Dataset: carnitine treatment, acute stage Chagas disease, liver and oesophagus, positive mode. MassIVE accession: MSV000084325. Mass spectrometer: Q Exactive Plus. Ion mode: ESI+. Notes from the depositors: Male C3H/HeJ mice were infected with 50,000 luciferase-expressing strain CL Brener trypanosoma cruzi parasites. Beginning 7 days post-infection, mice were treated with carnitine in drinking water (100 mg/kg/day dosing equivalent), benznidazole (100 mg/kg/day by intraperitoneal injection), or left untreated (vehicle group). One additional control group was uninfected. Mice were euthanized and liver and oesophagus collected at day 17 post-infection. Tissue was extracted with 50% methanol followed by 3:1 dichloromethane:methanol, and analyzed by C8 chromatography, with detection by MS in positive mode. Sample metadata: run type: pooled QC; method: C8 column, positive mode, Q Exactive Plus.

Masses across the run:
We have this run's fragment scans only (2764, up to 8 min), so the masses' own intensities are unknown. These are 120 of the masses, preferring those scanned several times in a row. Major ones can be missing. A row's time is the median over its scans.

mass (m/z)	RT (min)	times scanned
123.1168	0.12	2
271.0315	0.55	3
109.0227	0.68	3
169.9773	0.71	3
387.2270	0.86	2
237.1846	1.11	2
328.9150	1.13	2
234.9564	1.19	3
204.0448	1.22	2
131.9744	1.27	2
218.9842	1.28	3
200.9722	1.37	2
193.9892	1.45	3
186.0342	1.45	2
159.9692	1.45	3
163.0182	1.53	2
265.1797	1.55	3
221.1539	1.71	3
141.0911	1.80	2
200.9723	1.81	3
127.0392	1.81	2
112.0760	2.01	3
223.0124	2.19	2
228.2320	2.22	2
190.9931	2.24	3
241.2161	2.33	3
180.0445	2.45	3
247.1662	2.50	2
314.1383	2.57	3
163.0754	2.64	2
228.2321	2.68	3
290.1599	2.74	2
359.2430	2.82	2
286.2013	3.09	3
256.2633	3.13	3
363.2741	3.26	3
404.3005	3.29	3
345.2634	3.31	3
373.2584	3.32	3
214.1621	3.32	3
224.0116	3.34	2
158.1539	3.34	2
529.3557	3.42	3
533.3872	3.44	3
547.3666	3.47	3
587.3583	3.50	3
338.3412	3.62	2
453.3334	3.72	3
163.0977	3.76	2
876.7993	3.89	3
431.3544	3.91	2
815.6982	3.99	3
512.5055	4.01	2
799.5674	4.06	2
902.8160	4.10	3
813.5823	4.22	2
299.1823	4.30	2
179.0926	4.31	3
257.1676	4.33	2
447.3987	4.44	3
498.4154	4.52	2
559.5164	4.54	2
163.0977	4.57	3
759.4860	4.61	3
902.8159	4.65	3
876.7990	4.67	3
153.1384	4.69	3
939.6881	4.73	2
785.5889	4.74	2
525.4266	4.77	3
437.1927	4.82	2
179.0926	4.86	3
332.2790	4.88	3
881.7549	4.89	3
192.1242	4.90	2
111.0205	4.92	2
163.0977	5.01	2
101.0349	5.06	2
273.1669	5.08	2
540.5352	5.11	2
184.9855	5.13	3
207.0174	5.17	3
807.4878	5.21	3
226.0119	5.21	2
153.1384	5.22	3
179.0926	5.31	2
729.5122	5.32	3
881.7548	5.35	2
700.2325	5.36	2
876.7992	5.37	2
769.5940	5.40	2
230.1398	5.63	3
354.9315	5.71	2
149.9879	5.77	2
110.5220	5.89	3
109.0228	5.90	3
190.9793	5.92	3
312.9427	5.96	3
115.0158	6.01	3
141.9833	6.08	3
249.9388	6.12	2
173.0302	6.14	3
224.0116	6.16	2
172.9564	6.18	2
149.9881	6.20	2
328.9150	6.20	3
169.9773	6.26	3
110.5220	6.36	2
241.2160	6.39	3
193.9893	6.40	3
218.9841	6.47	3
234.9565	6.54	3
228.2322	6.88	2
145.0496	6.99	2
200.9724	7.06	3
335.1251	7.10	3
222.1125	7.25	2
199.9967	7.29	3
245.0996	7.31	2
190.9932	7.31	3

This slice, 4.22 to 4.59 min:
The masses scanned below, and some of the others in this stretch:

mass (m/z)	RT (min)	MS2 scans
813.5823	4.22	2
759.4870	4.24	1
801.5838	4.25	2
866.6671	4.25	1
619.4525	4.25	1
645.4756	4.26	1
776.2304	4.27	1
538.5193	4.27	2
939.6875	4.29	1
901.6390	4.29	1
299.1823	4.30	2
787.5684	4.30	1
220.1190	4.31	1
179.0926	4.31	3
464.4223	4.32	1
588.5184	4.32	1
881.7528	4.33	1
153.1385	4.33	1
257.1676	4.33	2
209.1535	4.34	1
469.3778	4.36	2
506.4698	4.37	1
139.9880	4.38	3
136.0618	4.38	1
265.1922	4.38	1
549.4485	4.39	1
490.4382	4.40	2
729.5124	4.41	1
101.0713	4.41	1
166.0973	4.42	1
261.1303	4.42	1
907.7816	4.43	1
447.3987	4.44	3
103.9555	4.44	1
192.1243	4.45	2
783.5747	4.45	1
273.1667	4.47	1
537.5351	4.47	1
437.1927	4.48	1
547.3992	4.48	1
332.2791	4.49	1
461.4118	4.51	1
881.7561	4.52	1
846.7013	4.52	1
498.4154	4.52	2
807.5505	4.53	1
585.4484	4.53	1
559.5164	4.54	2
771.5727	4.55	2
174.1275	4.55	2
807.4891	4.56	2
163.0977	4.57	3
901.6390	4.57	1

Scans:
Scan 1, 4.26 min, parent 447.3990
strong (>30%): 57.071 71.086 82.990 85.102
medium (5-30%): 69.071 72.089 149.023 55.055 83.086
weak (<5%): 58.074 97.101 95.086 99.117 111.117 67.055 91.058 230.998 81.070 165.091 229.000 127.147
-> Ion C26H56O3P+, likely [M+H]+ of C26H55O3P; structure open.
Peak assignments: 55.055 C4H7+; 57.071 C4H9+; 69.071 C5H9+; 71.086 C5H11+; 82.990 H4O3P+; 83.086 C6H11+; 85.102 C6H13+

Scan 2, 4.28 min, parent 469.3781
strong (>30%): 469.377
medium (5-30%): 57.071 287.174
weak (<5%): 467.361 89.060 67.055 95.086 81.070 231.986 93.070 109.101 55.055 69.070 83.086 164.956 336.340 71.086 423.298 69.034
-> Ion C26H55NaO3P+, likely [M+Na]+ of C26H55O3P; structure open. A better scan would help confirm this.
Possible structures for C26H55O3P [M+Na]+ (probability): ditridecyl hydrogen phosphite, CCCCCCCCCCCCCOP(O)OCCCCCCCCCCCCC, p=27%; bis(11-methyldodecyl) hydrogen phosphite, CC(C)CCCCCCCCCCOP(O)OCCCCCCCCCCC(C)C, p=9%; none of these, p=64%
Peak assignments: 55.055 C4H7+; 57.071 C4H9+; 67.055 C5H7+; 69.070 C5H9+; 71.086 C5H11+; 81.070 C6H9+; 83.086 C6H11+; 93.070 C7H9+; 95.086 C7H11+; 109.101 C8H13+; 287.174 C13H29NaO3P+ loss of C13H26; 469.377 precursor

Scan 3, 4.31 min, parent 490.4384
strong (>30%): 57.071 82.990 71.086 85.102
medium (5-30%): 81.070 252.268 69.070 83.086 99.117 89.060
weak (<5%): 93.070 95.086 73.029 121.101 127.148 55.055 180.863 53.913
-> By mass alone: 99.117 C7H15+, 89.060 C4H9O2+, 85.102 C6H13+, 83.086 C6H11+, 81.070 C6H9+, 71.086 C5H11+, 69.070 C5H9+, 57.071 C4H9+. Candidate ion formulas, none certain: C28H61NO3P+ 0.13. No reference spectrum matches.

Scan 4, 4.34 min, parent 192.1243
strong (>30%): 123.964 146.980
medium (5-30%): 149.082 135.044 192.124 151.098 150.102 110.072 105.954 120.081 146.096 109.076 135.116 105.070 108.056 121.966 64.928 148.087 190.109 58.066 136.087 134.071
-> Tentative composition C9H14N5+. Much of the strong signal is not assigned to this ion.

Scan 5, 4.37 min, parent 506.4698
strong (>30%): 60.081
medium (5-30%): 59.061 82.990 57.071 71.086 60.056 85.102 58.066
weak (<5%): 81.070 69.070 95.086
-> By mass alone: 85.102 C6H13+, 71.086 C5H11+, 60.081 C3H10N+, 59.061 C2H7N2+, 58.066 C3H8N+, 57.071 C4H9+. No confident formula. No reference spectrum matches.

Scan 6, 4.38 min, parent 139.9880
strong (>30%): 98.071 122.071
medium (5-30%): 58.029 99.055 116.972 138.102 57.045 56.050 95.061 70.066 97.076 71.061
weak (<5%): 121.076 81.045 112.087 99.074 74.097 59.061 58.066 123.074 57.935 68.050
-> No confident formula. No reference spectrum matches.

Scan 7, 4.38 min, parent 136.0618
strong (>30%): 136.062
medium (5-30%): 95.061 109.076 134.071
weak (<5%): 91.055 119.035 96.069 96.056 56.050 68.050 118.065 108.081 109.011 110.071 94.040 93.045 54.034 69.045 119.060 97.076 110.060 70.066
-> Ion formula C5H6N5+; adduct and structure open.

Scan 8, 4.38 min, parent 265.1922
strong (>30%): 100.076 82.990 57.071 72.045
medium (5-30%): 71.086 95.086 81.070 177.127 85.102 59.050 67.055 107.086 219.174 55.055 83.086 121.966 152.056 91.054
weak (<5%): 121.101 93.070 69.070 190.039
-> By mass alone: 107.086 C8H11+, 100.076 C5H10NO+, 95.086 C7H11+, 91.054 C7H7+, 85.102 C6H13+, 83.086 C6H11+, 81.070 C6H9+, 72.045 C3H6NO+, 71.086 C5H11+, 67.055 C5H7+, 59.050 C3H7O+, 57.071 C4H9+, 55.055 C4H7+. No confident formula. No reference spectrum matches.

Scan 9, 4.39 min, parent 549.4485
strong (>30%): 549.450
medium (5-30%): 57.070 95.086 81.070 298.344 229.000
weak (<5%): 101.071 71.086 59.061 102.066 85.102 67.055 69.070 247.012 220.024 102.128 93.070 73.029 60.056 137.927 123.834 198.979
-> By mass alone: 102.128 C6H16N+, 102.066 C3H8N3O+, 101.071 C4H9N2O+, 95.086 C7H11+, 93.070 C7H9+, 85.102 C6H13+, 81.070 C6H9+, 73.029 C3H5O2+, 71.086 C5H11+, 69.070 C5H9+, 67.055 C5H7+, 59.061 C2H7N2+, 57.070 C4H9+. Candidate ion formulas, none certain: C29H61N2O7+ 0.12. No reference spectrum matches.

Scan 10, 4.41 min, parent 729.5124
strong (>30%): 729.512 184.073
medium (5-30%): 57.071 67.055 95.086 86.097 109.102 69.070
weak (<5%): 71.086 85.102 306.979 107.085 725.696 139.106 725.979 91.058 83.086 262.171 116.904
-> By mass alone: 109.102 C8H13+, 107.085 C8H11+, 95.086 C7H11+, 86.097 C5H12N+, 85.102 C6H13+, 83.086 C6H11+, 71.086 C5H11+, 69.070 C5H9+, 67.055 C5H7+, 57.071 C4H9+. No confident formula. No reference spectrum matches.

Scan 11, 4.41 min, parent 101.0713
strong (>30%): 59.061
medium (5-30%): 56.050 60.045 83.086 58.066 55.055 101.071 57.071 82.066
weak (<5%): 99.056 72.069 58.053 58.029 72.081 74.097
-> Ion C4H9N2O+, likely [M+H]+ of C4H8N2O; structure open.
Peak assignments: 56.050 C3H6N+ loss of CH3NO; 58.066 C3H8N+ loss of HNCO; 59.061 C2H7N2+ loss of C2H2O; 60.045 C2H6NO+ loss of C2H3N; 101.071 precursor

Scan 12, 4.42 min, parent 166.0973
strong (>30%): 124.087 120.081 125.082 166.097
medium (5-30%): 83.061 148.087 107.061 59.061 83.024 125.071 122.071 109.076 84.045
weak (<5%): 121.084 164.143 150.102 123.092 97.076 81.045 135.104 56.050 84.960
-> Ion C8H12N3O+, likely [M+H]+ of C8H11N3O; structure open.
Possible structures for C8H11N3O [M+H]+ (probability): N-(4,6-dimethylpyrimidin-2-yl)acetamide, CC(=O)Nc1nc(C)cc(C)n1, p=10%; none of these, p=90%
Peak assignments: 59.061 C2H7N2+ loss of C6H5NO; 83.024 C3H3N2O+ loss of C5H9N; 83.061 C4H7N2+ loss of C4H5NO; 84.045 C4H6NO+ loss of C4H6N2; 107.061 C6H7N2+ loss of C2H5NO; 109.076 C6H9N2+ loss of C2H3NO; 122.071 C6H8N3+ loss of C2H4O; 123.092 C7H11N2+ loss of HNCO; 124.087 C6H10N3+ loss of C2H2O; 125.071 C6H9N2O+ loss of C2H3N; 148.087 C8H10N3+ loss of H2O; 166.097 precursor

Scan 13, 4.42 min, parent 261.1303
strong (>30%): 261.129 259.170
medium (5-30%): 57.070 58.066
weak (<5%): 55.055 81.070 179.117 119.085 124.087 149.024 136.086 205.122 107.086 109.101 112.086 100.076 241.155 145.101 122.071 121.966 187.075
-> Tentative composition C10H22NaO6+. Another ion of the same compound would help confirm this.

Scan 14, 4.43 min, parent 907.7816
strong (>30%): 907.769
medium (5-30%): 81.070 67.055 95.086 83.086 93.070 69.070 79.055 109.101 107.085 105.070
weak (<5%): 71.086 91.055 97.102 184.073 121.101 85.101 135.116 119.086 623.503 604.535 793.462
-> By mass alone: 135.116 C10H15+, 121.101 C9H13+, 119.086 C9H11+, 109.101 C8H13+, 107.085 C8H11+, 105.070 C8H9+, 97.102 C7H13+, 95.086 C7H11+, 93.070 C7H9+, 91.055 C7H7+, 85.101 C6H13+, 83.086 C6H11+, 81.070 C6H9+, 79.055 C6H7+, 71.086 C5H11+, 69.070 C5H9+, 67.055 C5H7+. No confident formula. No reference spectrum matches.

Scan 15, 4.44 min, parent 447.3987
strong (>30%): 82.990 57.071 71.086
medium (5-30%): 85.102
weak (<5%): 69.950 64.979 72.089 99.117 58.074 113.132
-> Ion C26H56O3P+, likely [M+H]+ of C26H55O3P; structure open.
Peak assignments: 57.071 C4H9+; 71.086 C5H11+; 82.990 H4O3P+; 85.102 C6H13+

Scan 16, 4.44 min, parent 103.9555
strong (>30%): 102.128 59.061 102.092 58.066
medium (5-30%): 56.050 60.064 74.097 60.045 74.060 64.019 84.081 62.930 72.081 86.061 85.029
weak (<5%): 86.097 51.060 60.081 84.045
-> No confident formula. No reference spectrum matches.

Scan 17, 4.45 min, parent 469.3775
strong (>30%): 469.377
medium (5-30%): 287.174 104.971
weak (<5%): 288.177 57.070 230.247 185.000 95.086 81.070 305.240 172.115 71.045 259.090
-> Ion C26H55NaO3P+, likely [M+Na]+ of C26H55O3P; structure open.
Possible structures for C26H55O3P [M+Na]+ (probability): ditridecyl hydrogen phosphite, CCCCCCCCCCCCCOP(O)OCCCCCCCCCCCCC, p=33%; bis(11-methyldodecyl) hydrogen phosphite, CC(C)CCCCCCCCCCOP(O)OCCCCCCCCCCC(C)C, p=11%; none of these, p=56%
Peak assignments: 57.070 C4H9+; 81.070 C6H9+; 95.086 C7H11+; 104.971 H3NaO3P+; 287.174 C13H29NaO3P+ loss of C13H26; 469.377 precursor

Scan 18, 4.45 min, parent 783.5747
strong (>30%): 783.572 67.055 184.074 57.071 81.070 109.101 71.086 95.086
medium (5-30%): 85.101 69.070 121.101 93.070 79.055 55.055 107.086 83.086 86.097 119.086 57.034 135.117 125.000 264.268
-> By mass alone: 135.117 C10H15+, 121.101 C9H13+, 119.086 C9H11+, 109.101 C8H13+, 107.086 C8H11+, 95.086 C7H11+, 93.070 C7H9+, 86.097 C5H12N+, 85.101 C6H13+, 83.086 C6H11+, 81.070 C6H9+, 79.055 C6H7+, 71.086 C5H11+, 69.070 C5H9+, 67.055 C5H7+, 57.071 C4H9+, 57.034 C3H5O+, 55.055 C4H7+. No confident formula. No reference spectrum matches.

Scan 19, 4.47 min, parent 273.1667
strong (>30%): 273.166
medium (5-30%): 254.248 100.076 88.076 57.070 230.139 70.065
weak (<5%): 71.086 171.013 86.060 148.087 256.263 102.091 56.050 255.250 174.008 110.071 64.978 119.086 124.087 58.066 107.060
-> By mass alone: 148.087 C8H10N3+, 124.087 C6H10N3+, 119.086 C9H11+, 110.071 C5H8N3+, 107.060 C6H7N2+, 71.086 C5H11+, 70.065 C4H8N+, 58.066 C3H8N+, 57.070 C4H9+, 56.050 C3H6N+. Commonly read as 70.065 (proline immonium), though other structures fit. No confident formula. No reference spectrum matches.

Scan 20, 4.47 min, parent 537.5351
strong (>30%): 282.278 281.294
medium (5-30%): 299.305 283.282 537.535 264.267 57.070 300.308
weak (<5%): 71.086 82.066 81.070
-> Ion formula C34H69N2O2+; adduct and structure open.

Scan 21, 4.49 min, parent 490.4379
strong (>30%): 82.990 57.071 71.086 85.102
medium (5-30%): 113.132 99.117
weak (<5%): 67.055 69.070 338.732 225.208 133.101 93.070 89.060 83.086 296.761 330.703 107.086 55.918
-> By mass alone: 113.132 C8H17+, 99.117 C7H15+, 85.102 C6H13+, 71.086 C5H11+, 57.071 C4H9+. Candidate ion formulas, none certain: C28H61NO3P+ 0.13. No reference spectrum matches.

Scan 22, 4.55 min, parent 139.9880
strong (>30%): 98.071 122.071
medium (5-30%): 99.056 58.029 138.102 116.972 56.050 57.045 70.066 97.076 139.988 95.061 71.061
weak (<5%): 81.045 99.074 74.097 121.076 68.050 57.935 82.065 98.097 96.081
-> No confident formula. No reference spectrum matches.

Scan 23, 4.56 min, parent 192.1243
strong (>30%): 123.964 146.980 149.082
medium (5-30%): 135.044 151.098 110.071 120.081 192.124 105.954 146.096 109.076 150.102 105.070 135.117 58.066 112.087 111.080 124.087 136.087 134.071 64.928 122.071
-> Tentative composition C9H14N5+.

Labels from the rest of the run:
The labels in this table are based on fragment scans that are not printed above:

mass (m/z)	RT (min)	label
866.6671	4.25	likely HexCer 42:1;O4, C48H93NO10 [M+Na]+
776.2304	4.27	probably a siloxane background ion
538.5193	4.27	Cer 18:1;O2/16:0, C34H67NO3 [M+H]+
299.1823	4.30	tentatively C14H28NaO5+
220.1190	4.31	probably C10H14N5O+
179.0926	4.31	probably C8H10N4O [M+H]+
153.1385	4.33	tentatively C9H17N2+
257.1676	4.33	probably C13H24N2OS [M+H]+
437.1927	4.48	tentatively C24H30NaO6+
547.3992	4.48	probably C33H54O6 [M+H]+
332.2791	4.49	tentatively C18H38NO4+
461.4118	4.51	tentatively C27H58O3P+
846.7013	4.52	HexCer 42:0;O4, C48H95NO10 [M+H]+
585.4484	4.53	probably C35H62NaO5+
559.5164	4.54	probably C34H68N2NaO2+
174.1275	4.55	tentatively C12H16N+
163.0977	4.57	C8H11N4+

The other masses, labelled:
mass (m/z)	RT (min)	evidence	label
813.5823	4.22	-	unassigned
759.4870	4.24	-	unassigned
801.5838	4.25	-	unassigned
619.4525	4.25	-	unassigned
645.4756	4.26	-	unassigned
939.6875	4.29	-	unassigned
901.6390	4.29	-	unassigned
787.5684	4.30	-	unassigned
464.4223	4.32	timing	probably [M+NH4]+ of the molecule that gives 469.3778 (C26H55O3P)
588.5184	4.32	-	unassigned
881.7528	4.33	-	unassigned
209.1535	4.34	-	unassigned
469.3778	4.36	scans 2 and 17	probably C26H55O3P [M+Na]+
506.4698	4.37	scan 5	unassigned
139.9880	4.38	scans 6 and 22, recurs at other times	unassigned (perhaps background, or a peak's tail)
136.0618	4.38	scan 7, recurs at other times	probably C5H6N5+ (perhaps background, or a peak's tail)
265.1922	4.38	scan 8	unassigned
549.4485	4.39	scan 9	unassigned
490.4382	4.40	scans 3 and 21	unassigned
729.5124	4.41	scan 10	unassigned
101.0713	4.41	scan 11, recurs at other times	probably C4H8N2O [M+H]+ (perhaps background, or a peak's tail)
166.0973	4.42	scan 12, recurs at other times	probably C8H11N3O [M+H]+ (perhaps background, or a peak's tail)
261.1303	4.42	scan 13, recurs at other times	tentatively C10H22NaO6+ (perhaps background, or a peak's tail)
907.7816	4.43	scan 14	unassigned
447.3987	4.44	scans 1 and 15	probably C26H55O3P [M+H]+
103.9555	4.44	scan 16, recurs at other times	unassigned (perhaps background, or a peak's tail)
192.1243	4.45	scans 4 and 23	tentatively C9H14N5+ (the spectrum may be mixed)
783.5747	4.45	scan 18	unassigned
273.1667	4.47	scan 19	unassigned
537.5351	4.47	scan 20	probably C34H69N2O2+
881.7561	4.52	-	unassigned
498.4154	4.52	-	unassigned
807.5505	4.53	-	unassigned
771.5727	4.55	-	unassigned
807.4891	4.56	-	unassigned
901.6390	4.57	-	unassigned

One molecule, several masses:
- At 4.36 min, 2 masses probably come from one molecule, C26H55O3P: 469.3778 [M+Na]+ and 464.4223 [M+NH4]+.